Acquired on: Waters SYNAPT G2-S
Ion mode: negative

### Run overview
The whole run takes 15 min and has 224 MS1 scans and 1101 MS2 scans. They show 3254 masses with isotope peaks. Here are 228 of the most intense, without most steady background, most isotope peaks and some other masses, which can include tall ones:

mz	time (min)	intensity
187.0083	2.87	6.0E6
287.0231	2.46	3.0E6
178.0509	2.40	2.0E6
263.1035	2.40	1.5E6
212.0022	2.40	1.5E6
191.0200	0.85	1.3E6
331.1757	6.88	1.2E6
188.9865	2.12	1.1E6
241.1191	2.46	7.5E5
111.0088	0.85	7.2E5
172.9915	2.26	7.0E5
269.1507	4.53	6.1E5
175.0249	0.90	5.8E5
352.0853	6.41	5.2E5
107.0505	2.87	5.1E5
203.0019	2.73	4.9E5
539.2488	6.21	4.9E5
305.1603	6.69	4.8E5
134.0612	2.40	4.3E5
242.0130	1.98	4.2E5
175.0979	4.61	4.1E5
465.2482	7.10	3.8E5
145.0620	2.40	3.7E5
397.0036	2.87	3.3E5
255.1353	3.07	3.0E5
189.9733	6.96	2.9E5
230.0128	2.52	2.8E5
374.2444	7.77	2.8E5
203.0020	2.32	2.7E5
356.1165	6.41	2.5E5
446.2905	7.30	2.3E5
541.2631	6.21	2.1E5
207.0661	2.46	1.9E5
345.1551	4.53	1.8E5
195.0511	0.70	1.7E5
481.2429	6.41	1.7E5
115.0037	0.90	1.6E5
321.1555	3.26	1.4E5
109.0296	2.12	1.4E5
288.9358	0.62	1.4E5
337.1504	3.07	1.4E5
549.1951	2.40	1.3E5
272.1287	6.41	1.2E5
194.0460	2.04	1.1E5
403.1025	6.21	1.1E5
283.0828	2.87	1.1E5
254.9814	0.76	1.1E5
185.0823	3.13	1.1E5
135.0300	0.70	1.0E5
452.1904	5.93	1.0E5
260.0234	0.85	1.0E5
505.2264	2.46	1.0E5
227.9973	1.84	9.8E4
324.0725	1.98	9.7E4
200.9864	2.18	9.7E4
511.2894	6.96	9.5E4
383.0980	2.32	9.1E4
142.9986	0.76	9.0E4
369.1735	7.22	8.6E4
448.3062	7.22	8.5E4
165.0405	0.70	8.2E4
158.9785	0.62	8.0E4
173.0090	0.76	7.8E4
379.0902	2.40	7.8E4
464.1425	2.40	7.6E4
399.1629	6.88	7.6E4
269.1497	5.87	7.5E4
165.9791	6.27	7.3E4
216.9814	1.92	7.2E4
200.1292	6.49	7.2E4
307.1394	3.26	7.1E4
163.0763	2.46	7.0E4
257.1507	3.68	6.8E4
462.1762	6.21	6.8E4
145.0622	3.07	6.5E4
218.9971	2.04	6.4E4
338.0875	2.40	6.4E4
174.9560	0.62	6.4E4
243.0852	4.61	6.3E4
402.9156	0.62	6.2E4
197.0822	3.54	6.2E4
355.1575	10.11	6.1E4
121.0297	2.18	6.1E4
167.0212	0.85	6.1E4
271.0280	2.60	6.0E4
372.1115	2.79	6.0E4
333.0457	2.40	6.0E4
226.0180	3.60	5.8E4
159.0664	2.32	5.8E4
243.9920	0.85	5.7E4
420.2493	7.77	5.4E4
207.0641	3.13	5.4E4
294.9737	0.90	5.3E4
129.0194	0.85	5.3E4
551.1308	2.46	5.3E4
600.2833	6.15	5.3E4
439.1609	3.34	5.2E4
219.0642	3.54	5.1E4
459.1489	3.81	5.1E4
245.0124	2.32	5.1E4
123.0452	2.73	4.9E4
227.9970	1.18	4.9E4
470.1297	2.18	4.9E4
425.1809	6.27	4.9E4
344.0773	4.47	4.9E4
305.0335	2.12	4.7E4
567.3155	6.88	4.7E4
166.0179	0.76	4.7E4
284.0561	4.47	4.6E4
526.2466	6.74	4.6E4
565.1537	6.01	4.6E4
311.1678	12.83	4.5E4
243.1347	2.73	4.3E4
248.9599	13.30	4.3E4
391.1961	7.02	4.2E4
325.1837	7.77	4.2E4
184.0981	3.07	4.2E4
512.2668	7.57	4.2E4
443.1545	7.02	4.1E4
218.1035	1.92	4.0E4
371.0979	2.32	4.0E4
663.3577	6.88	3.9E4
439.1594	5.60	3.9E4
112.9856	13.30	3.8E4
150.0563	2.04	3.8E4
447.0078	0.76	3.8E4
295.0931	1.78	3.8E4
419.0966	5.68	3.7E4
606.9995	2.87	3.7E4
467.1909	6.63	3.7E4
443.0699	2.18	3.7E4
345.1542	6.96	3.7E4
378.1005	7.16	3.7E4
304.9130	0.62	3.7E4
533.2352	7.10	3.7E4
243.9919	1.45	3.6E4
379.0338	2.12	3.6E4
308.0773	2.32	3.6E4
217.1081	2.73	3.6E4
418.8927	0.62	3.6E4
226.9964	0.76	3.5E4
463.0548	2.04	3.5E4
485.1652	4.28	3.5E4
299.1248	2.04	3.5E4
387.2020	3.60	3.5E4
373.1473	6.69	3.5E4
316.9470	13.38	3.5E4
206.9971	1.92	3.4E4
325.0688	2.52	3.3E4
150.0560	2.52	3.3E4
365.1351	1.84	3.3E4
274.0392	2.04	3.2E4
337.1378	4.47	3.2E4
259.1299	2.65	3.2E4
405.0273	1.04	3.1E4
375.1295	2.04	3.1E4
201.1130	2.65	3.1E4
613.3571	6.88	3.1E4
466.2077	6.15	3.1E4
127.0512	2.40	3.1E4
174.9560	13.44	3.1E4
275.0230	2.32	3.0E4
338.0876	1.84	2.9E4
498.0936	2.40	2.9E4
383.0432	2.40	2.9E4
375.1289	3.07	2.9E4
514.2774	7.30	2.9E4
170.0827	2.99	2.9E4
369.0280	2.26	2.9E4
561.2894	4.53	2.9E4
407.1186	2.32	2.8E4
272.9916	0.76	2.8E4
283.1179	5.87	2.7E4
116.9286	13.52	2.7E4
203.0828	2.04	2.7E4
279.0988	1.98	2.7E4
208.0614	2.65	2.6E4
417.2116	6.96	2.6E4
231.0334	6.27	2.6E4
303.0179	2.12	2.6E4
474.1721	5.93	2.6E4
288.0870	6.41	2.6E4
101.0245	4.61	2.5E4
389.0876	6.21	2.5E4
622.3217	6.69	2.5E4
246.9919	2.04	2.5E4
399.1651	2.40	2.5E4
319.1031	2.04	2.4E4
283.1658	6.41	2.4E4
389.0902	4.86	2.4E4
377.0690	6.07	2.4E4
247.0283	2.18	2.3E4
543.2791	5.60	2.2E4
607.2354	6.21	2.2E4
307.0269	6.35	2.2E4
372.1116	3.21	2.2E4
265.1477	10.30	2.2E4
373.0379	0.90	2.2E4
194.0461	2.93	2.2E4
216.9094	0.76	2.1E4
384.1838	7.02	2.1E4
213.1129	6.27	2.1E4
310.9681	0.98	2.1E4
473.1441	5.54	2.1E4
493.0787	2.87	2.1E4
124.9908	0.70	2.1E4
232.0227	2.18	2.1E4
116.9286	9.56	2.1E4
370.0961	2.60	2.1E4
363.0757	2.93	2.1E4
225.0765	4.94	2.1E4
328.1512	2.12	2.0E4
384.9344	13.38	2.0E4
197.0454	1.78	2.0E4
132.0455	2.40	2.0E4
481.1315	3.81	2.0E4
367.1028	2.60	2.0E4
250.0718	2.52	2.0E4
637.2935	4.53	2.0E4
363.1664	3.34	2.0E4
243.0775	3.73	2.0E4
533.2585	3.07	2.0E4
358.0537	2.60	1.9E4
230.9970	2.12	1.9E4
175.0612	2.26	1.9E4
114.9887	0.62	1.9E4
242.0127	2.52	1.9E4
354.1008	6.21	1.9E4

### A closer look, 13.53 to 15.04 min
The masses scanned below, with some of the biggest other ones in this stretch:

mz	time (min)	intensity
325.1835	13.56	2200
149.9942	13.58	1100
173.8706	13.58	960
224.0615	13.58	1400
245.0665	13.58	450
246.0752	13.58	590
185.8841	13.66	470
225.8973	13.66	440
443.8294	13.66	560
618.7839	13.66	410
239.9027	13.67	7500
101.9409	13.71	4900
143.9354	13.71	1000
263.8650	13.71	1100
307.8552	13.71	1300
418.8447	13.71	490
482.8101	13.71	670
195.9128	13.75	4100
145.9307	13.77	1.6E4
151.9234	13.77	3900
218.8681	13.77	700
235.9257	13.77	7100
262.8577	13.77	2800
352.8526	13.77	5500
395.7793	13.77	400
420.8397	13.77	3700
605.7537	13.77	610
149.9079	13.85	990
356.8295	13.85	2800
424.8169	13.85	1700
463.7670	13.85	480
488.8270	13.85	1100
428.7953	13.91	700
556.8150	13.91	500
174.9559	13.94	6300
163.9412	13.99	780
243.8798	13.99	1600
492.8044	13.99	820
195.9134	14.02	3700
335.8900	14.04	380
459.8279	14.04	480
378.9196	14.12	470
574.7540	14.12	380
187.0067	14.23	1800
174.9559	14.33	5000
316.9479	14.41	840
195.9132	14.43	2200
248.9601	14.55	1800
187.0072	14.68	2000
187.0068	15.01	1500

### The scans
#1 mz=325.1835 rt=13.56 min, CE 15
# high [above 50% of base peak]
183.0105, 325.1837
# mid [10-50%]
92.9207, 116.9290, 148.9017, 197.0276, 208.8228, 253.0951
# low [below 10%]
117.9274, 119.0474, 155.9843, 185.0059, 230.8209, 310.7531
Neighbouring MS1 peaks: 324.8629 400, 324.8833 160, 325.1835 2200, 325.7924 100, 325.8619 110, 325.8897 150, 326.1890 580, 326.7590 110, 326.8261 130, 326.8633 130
Best ion formula, uncertain: C18H29O3S-.

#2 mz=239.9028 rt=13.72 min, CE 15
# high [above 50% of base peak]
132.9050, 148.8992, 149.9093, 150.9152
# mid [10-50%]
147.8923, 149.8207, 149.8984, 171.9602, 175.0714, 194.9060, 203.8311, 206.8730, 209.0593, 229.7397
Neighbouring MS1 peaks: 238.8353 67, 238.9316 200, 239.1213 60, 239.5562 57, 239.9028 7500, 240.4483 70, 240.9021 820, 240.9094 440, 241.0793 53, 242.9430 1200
Likely inorganic or metal-containing ion. This scan alone may not settle the call. Estimated probability 0.78.

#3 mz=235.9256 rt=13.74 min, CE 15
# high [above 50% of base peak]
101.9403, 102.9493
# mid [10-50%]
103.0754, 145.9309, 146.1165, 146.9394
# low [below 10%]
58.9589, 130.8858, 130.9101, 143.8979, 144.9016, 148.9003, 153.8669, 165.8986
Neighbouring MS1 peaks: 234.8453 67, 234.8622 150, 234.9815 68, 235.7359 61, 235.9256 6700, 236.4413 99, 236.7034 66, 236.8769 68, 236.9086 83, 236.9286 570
Likely inorganic or metal-containing ion. Estimated probability 0.80.

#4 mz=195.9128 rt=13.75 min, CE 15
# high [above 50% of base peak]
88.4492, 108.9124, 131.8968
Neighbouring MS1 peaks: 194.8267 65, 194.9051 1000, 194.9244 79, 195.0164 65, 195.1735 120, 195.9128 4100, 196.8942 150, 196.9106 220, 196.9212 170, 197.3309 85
The ion is C5HCl3NO-. This scan alone may not settle the call. Much of the strong signal is not assigned to this ion.

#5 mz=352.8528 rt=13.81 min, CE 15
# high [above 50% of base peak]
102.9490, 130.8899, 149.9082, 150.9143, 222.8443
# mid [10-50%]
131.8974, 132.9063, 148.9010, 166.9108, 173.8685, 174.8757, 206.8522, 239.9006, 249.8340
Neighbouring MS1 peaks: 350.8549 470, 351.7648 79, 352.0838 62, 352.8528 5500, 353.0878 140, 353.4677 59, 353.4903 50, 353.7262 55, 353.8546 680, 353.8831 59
Likely inorganic or metal-containing ion. This scan alone may not settle the call. Estimated probability 0.78.

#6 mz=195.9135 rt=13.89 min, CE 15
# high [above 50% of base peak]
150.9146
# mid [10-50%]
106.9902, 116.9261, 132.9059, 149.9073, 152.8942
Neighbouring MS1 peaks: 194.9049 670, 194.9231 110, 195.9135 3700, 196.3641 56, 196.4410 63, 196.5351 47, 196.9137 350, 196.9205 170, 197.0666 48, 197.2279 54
The ion is C5HCl3NO-. This scan alone may not settle the call. Much of the strong signal is not assigned to this ion.

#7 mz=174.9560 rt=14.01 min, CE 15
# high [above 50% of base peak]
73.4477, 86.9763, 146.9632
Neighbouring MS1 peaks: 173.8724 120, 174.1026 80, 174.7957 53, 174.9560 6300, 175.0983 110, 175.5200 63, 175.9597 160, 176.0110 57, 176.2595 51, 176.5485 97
Likely inorganic or metal-containing ion. This scan alone may not settle the call. Estimated probability 0.78.

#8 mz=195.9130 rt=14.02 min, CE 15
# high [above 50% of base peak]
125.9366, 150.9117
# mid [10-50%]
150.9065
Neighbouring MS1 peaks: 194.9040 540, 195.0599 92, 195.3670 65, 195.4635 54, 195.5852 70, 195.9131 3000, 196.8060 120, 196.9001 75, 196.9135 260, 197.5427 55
Likely inorganic or metal-containing ion. This scan alone may not settle the call. Estimated probability 0.78.

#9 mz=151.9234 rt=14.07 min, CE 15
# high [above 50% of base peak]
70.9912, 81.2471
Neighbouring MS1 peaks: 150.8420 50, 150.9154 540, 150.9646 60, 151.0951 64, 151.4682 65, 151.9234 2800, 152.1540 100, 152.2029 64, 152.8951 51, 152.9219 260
Likely inorganic or metal-containing ion. This scan alone may not settle the call. Estimated probability 0.78.

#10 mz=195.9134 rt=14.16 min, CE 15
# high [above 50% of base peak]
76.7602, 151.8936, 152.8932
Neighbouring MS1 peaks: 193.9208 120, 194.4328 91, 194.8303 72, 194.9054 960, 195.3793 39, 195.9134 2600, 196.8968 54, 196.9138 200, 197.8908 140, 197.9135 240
Likely inorganic or metal-containing ion. This scan alone may not settle the call. Estimated probability 0.78.

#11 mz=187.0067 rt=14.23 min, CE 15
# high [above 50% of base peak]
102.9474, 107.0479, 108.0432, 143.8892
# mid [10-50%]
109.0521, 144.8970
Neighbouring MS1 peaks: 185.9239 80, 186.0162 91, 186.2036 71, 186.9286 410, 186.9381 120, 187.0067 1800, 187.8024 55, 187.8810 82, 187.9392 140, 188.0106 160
Best ion formula, uncertain: C7H7O4S-. This scan alone may not settle the call. Much of the strong signal is not assigned to this ion.

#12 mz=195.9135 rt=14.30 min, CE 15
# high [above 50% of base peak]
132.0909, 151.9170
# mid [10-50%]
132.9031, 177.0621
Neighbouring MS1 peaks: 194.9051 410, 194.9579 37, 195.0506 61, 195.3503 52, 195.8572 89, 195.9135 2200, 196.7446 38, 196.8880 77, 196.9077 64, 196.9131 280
Best ion formula, uncertain: C5HCl3NO-. This scan alone may not settle the call. Much of the strong signal is not assigned to this ion.

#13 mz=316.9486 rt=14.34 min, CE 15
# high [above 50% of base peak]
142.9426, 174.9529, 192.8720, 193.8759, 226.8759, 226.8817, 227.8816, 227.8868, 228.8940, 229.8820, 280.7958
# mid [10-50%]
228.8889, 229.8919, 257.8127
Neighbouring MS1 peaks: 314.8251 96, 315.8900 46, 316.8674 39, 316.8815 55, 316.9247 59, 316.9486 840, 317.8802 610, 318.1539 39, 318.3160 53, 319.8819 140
Likely inorganic or metal-containing ion. This scan alone may not settle the call. Estimated probability 0.74.

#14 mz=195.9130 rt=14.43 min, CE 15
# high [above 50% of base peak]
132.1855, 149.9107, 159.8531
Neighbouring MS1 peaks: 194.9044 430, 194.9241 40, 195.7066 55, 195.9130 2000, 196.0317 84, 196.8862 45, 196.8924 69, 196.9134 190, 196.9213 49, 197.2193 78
Best ion formula, uncertain: C5HCl3NO-. This scan alone may not settle the call. Much of the strong signal is not assigned to this ion.

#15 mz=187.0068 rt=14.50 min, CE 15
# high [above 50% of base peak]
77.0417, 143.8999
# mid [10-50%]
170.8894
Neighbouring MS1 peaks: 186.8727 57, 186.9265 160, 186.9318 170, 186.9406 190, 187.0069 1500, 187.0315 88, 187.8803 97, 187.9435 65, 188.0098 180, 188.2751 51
The ion is C7H7O4S-. This scan alone may not settle the call. Much of the strong signal is not assigned to this ion.

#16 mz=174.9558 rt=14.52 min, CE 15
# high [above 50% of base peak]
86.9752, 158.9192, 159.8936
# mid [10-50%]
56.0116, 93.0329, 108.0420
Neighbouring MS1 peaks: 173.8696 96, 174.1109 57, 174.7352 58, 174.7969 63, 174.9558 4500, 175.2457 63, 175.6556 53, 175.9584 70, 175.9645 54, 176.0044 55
Likely inorganic or metal-containing ion. This scan alone may not settle the call. Estimated probability 0.78.

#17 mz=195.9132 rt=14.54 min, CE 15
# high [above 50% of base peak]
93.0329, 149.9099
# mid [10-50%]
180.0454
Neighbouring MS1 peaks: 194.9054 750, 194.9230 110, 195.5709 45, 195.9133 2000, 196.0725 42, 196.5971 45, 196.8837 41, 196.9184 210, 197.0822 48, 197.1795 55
Best ion formula, uncertain: C5HCl3NO-. This scan alone may not settle the call. Much of the strong signal is not assigned to this ion.

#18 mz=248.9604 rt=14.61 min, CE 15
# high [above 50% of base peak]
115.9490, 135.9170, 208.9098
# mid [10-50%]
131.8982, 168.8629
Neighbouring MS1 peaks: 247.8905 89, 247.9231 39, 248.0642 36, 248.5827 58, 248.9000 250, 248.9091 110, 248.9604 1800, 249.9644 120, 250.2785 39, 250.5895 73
Likely inorganic or metal-containing ion. This scan alone may not settle the call. Estimated probability 0.78.

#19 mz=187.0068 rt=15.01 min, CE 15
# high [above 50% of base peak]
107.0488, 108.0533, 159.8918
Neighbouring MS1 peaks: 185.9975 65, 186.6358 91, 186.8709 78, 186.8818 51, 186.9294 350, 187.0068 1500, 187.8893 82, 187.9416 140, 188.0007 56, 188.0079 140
The ion is C7H7O4S-. This scan alone may not settle the call. Much of the strong signal is not assigned to this ion.

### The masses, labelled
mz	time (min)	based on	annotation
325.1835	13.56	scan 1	tentatively C18H29O3S-
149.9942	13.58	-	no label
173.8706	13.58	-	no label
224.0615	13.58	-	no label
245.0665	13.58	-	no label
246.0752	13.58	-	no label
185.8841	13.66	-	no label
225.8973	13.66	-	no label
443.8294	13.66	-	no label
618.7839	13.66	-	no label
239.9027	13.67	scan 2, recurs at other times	probably an inorganic or metal-containing ion (perhaps background, or a peak's tail)
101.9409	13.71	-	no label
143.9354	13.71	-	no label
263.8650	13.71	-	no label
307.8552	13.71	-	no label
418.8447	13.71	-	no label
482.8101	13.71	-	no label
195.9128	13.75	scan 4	probably C5HCl3NO- (the spectrum may be mixed)
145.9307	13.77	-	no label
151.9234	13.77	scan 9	probably an inorganic or metal-containing ion
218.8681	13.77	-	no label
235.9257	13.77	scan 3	probably an inorganic or metal-containing ion
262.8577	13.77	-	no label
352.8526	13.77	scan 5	probably an inorganic or metal-containing ion
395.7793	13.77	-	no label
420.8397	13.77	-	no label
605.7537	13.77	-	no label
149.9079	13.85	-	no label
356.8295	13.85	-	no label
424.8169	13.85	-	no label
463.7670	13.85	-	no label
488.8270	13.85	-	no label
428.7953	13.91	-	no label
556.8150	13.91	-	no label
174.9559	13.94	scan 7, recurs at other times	probably an inorganic or metal-containing ion (perhaps background, or a peak's tail)
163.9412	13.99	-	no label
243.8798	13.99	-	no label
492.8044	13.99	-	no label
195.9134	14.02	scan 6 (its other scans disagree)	probably C5HCl3NO- (the spectrum may be mixed)
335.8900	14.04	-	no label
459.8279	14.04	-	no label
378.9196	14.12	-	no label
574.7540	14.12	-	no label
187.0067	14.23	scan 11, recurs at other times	tentatively C7H7O4S- (the spectrum may be mixed) (perhaps background, or a peak's tail)
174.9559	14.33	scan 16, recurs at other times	probably an inorganic or metal-containing ion (perhaps background, or a peak's tail)
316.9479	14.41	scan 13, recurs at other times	probably an inorganic or metal-containing ion (perhaps background, or a peak's tail)
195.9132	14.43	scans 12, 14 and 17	tentatively C5HCl3NO- (the spectrum may be mixed)
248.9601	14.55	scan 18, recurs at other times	probably an inorganic or metal-containing ion (perhaps background, or a peak's tail)
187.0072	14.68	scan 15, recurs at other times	probably C7H7O4S- (the spectrum may be mixed) (perhaps background, or a peak's tail)
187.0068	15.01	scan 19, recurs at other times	probably C7H7O4S- (the spectrum may be mixed) (perhaps background, or a peak's tail)